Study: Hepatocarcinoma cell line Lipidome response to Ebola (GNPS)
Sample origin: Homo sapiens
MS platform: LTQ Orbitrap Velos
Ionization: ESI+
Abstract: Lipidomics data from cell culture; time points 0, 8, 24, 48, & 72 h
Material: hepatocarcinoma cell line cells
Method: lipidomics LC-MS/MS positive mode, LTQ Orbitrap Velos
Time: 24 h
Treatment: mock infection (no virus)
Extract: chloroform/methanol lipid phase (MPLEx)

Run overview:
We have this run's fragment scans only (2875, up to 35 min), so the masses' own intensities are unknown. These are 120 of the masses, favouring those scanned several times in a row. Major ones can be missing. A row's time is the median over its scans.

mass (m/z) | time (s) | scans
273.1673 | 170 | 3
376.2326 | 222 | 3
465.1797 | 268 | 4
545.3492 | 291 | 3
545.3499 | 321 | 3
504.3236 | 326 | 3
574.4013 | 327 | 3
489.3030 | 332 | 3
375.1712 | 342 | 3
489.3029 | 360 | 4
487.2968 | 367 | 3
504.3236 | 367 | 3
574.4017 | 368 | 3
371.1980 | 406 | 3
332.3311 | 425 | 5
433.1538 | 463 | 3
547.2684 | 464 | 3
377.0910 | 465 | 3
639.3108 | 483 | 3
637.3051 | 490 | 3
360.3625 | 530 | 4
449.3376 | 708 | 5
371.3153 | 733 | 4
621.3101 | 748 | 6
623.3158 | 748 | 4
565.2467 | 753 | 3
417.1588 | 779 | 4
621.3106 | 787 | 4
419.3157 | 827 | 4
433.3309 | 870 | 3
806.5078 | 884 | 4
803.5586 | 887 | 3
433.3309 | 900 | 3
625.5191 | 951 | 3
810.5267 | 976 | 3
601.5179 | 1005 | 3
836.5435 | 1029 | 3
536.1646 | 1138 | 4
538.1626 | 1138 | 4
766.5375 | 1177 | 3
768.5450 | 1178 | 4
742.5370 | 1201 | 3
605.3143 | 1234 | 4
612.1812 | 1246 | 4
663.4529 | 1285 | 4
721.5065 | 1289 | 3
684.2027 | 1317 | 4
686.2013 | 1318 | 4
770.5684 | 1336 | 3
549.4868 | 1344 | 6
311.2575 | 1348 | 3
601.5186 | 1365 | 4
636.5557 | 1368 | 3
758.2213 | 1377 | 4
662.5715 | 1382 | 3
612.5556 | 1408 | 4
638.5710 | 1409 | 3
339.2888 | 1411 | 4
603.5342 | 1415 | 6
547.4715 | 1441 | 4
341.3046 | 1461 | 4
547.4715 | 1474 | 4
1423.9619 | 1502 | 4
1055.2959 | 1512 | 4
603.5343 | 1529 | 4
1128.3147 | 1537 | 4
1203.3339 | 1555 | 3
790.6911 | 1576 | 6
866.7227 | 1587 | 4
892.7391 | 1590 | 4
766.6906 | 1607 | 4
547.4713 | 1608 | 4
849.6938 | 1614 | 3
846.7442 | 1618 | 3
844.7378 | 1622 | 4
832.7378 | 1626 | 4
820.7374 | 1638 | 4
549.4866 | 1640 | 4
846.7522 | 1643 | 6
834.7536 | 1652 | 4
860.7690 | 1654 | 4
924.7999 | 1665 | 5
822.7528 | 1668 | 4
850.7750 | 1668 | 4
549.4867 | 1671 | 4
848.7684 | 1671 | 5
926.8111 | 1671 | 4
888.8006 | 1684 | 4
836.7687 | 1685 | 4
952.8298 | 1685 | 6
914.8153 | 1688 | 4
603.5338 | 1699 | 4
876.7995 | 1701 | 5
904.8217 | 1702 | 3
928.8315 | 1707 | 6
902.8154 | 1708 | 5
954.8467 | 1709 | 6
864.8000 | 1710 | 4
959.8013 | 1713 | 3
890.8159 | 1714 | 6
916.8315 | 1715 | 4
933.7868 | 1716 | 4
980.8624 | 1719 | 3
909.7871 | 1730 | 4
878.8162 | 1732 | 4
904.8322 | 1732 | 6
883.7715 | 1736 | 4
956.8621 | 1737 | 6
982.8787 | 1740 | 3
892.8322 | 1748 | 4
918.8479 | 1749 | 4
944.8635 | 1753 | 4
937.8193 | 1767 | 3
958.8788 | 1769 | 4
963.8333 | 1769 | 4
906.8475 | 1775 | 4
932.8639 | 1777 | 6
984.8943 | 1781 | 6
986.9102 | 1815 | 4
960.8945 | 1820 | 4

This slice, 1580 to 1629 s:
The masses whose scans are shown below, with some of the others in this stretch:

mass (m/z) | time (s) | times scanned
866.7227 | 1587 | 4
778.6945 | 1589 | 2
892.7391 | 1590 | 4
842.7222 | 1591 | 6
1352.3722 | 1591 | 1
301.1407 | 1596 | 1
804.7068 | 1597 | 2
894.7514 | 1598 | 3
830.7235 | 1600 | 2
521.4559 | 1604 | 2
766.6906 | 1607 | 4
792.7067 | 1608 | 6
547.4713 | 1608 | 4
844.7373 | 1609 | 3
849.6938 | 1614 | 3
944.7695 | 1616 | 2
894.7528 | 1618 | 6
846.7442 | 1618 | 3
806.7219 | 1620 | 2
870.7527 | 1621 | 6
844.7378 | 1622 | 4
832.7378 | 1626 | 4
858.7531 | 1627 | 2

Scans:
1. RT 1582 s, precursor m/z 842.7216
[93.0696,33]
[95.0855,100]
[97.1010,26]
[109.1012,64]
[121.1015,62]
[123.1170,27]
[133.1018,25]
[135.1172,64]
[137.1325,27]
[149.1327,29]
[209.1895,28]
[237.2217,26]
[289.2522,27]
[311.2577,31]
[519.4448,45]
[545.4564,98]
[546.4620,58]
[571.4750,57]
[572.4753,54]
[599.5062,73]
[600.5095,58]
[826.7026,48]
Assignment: triacylglycerol; TG 50:5; C53H92O6; [M+NH4]+.
Annotated peaks:
- 93.0696: C7H9+
- 95.0855: C7H11+
- 97.1010: C7H13+
- 109.1012: C8H13+
- 121.1015: C9H13+
- 123.1170: C9H15+
- 133.1018: C10H13+
- 135.1172: C10H15+
- 137.1325: C10H17+
- 149.1327: C11H17+
- 209.1895: C14H25O+
- 237.2217: C16H29O+
- 289.2522: C20H33O+
- 311.2577: C19H35O3+
- 545.4564: C35H61O4+
- 599.5062: C39H67O4+
- 826.7026: C53H94O6+•

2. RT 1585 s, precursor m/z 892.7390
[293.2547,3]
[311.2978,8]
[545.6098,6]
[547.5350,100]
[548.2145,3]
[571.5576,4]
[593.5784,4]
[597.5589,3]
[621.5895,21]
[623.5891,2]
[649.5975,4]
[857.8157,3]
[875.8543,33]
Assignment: Ion formula C57H98NO6+; adduct and structure open. (p = 0.98) Class: Glycerolipids. A better scan would help confirm this.

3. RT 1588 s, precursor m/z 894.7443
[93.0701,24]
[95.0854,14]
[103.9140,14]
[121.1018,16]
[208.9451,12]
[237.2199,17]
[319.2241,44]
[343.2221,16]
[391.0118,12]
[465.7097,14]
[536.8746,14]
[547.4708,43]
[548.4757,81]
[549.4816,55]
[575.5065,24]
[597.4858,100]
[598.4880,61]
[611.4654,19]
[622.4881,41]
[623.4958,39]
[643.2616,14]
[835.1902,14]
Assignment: Best ion formula, uncertain: C57H98NO6+. What was isolated is the M+2 isotope of that ion.

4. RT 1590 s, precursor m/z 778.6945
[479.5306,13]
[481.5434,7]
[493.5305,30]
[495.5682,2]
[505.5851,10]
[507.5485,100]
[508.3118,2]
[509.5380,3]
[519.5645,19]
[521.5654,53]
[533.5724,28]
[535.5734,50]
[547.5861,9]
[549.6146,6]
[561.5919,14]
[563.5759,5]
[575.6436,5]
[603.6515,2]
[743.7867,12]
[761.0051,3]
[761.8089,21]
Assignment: Ion formula C48H92NO6+; adduct and structure open. A better scan would help confirm this.

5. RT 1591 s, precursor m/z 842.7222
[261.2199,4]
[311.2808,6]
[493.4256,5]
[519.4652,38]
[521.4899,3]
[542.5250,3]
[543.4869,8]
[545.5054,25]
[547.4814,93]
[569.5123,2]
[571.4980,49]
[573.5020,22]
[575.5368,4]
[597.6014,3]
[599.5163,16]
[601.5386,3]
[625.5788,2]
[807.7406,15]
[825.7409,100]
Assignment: Best ion formula, uncertain: C53H96NO6+. (p = 0.76). Class: Glycerolipids.
Annotated peaks:
- 493.4256: C31H57O4+
- 519.4652: C33H61NO3+•
- 571.4980: C37H65NO3+•

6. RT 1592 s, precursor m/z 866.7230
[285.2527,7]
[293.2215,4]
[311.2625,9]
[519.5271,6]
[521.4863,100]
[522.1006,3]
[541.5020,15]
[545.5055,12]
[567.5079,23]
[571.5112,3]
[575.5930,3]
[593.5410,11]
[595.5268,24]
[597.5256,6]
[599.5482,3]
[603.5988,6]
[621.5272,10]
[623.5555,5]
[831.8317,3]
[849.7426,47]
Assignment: Best ion formula, uncertain: C55H96NO6+. Much of the strong signal is not assigned to this ion.

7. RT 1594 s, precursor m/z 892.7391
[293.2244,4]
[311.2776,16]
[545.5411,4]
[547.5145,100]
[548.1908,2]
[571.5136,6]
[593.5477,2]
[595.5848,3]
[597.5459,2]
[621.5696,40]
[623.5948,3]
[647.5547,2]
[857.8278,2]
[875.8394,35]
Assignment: Best ion formula, uncertain: C57H98NO6+. A better scan would help confirm this.

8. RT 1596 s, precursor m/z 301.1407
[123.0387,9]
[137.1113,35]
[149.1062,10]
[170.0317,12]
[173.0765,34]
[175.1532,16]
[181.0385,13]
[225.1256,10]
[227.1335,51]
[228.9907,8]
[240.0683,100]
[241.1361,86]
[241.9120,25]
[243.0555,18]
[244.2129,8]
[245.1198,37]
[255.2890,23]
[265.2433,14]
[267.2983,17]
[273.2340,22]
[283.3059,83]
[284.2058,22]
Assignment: Ion formula C16H22NaO4+; adduct and structure open. Another ion of the same compound would help confirm this. Much of the strong signal is not assigned to this ion.

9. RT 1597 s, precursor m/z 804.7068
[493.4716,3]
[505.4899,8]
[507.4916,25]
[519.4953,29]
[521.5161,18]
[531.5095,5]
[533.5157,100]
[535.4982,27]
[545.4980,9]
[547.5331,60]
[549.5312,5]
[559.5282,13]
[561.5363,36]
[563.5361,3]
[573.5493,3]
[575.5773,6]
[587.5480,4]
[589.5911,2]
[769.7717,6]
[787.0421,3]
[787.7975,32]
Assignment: Best ion formula, uncertain: C50H94NO6+. (p = 0.70).
Annotated peaks:
- 559.5282: C34H71O5+
- 575.5773: C39H75O2+

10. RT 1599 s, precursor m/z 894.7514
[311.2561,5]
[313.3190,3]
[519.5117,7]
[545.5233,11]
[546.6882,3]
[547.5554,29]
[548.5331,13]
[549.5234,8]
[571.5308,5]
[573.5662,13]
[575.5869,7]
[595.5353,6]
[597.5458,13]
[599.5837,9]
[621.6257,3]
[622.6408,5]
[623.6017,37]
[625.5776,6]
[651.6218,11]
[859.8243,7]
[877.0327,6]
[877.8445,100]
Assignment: Best ion formula, uncertain: C57H100NO6+. A better scan would help confirm this.

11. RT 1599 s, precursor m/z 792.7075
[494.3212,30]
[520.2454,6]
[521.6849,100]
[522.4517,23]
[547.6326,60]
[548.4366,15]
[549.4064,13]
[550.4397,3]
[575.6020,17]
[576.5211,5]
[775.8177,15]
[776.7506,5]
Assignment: Best ion formula, uncertain: C49H94NO6+.

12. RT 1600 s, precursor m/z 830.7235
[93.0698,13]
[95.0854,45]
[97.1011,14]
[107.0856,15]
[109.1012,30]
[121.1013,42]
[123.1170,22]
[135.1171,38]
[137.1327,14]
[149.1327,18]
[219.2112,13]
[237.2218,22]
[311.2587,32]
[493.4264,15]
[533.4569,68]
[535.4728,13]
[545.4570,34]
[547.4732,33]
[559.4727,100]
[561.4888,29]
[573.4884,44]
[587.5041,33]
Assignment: Lipid: TG 49:4 (C52H92O6, [M+NH4]+).
Annotated peaks:
- 93.0698: C7H9+
- 95.0854: C7H11+
- 97.1011: C7H13+
- 107.0856: C8H11+
- 109.1012: C8H13+
- 121.1013: C9H13+
- 123.1170: C9H15+
- 135.1171: C10H15+
- 137.1327: C10H17+
- 149.1327: C11H17+
- 219.2112: C16H27+
- 237.2218: C16H29O+
- 311.2587: C19H35O3+
- 493.4264: C31H57O4+
- 533.4569: C34H61O4+
- 535.4728: C34H63O4+
- 545.4570: C35H61O4+
- 547.4732: C35H63O4+
- 559.4727: C36H63O4+
- 561.4888: C36H65O4+
- 573.4884: C37H65O4+
- 587.5041: C38H67O4+

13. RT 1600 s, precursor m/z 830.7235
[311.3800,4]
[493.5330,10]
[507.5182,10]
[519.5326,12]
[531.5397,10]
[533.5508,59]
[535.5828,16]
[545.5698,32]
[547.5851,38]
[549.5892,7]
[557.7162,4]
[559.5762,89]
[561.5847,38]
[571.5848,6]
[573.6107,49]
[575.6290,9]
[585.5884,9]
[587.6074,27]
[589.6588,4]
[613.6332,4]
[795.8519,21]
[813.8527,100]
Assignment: Best ion formula, uncertain: C52H96NO6+. A better scan would help confirm this.

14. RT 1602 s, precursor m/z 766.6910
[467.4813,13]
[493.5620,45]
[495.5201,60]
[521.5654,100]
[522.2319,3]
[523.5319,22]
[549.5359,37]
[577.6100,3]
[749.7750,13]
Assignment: Best ion formula, uncertain: C47H92NO6+.

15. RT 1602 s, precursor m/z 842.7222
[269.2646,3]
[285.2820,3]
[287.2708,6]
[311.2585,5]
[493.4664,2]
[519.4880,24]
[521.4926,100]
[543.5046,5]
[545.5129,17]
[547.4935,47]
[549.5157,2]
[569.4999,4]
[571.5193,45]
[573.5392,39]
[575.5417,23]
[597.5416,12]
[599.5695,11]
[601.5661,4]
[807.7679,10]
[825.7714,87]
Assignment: Best ion formula, uncertain: C53H96NO6+. (p = 0.85). Class: Glycerolipids.
Annotated peaks:
- 311.2585: C19H35O3+
- 521.4926: C34H65O3+
- 545.5129: C33H69O5+
- 547.4935: C32H67O6+
- 575.5417: C38H71O3+

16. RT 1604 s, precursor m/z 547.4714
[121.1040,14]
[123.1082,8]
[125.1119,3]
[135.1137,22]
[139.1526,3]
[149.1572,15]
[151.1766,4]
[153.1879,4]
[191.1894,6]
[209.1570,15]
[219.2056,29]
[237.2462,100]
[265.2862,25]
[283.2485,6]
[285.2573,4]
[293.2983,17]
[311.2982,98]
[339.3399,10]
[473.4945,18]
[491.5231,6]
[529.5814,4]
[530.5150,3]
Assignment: Best ion formula, uncertain: C35H63O4+. Much of the strong signal is not assigned to this ion.

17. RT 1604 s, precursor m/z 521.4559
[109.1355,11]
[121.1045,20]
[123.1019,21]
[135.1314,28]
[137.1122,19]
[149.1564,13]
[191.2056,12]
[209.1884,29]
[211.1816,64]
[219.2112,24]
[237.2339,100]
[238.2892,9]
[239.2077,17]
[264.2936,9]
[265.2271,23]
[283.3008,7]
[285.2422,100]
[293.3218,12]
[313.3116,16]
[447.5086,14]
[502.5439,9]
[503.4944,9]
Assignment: Best ion formula, uncertain: C33H61O4+.

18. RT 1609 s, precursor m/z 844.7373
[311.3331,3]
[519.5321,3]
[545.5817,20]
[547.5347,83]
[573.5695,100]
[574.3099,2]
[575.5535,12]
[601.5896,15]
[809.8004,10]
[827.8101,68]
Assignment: Ion formula C53H98NO6+; adduct and structure open. A better scan would help confirm this.

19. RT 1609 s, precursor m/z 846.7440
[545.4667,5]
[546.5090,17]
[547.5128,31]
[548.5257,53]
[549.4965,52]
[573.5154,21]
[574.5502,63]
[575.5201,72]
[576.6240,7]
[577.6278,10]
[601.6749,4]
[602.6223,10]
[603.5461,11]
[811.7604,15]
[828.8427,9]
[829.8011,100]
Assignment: Best ion formula, uncertain: C53H98NO6+. What was isolated is the M+2 isotope of that ion.

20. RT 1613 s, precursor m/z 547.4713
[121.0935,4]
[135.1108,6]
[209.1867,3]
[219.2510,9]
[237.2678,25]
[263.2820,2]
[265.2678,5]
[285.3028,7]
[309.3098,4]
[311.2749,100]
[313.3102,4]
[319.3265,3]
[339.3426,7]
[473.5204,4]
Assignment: Best ion formula, uncertain: C35H63O4+. A better scan would help confirm this. Much of the strong signal is not assigned to this ion.

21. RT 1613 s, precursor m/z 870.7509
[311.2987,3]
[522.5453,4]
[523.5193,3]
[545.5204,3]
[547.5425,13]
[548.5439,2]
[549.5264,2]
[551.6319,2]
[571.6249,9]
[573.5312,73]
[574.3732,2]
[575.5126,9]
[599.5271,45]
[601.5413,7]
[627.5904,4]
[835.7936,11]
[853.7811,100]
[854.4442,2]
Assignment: Ion formula C55H100NO6+; adduct and structure open. A better scan would help confirm this.

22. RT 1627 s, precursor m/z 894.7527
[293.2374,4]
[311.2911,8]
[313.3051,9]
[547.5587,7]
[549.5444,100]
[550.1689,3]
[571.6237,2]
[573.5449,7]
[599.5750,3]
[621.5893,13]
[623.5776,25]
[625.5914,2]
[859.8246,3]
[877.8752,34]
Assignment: Best ion formula, uncertain: C57H100NO6+.

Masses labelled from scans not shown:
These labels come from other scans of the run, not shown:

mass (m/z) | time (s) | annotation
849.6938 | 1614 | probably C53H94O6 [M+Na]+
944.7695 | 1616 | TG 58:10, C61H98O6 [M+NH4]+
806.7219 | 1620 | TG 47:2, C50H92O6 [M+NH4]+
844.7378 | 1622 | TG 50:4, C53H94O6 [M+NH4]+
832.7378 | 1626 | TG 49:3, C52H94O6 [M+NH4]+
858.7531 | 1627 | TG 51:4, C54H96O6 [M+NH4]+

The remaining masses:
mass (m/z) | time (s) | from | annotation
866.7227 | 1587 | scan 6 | tentatively C55H96NO6+ (the spectrum may be mixed)
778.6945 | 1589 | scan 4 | probably C48H92NO6+
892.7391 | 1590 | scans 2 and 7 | probably C57H98NO6+
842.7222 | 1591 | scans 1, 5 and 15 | TG 50:5, C53H92O6 [M+NH4]+
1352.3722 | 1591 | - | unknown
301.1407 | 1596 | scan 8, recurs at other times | probably C16H22NaO4+ (the spectrum may be mixed) (perhaps background, or a peak's tail)
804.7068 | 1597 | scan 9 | tentatively C50H94NO6+
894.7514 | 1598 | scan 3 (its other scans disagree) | perhaps an isotope peak of C57H98NO6+
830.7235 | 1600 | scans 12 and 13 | TG 49:4, C52H92O6 [M+NH4]+
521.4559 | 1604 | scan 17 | tentatively C33H61O4+
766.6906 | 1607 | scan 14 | tentatively C47H92NO6+
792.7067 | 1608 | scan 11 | tentatively C49H94NO6+
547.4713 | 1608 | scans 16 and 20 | tentatively C35H63O4+ (the spectrum may be mixed)
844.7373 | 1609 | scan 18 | probably C53H98NO6+
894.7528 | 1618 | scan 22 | tentatively C57H100NO6+
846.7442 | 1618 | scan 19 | perhaps an isotope peak of C53H98NO6+
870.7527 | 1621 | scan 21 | probably C55H100NO6+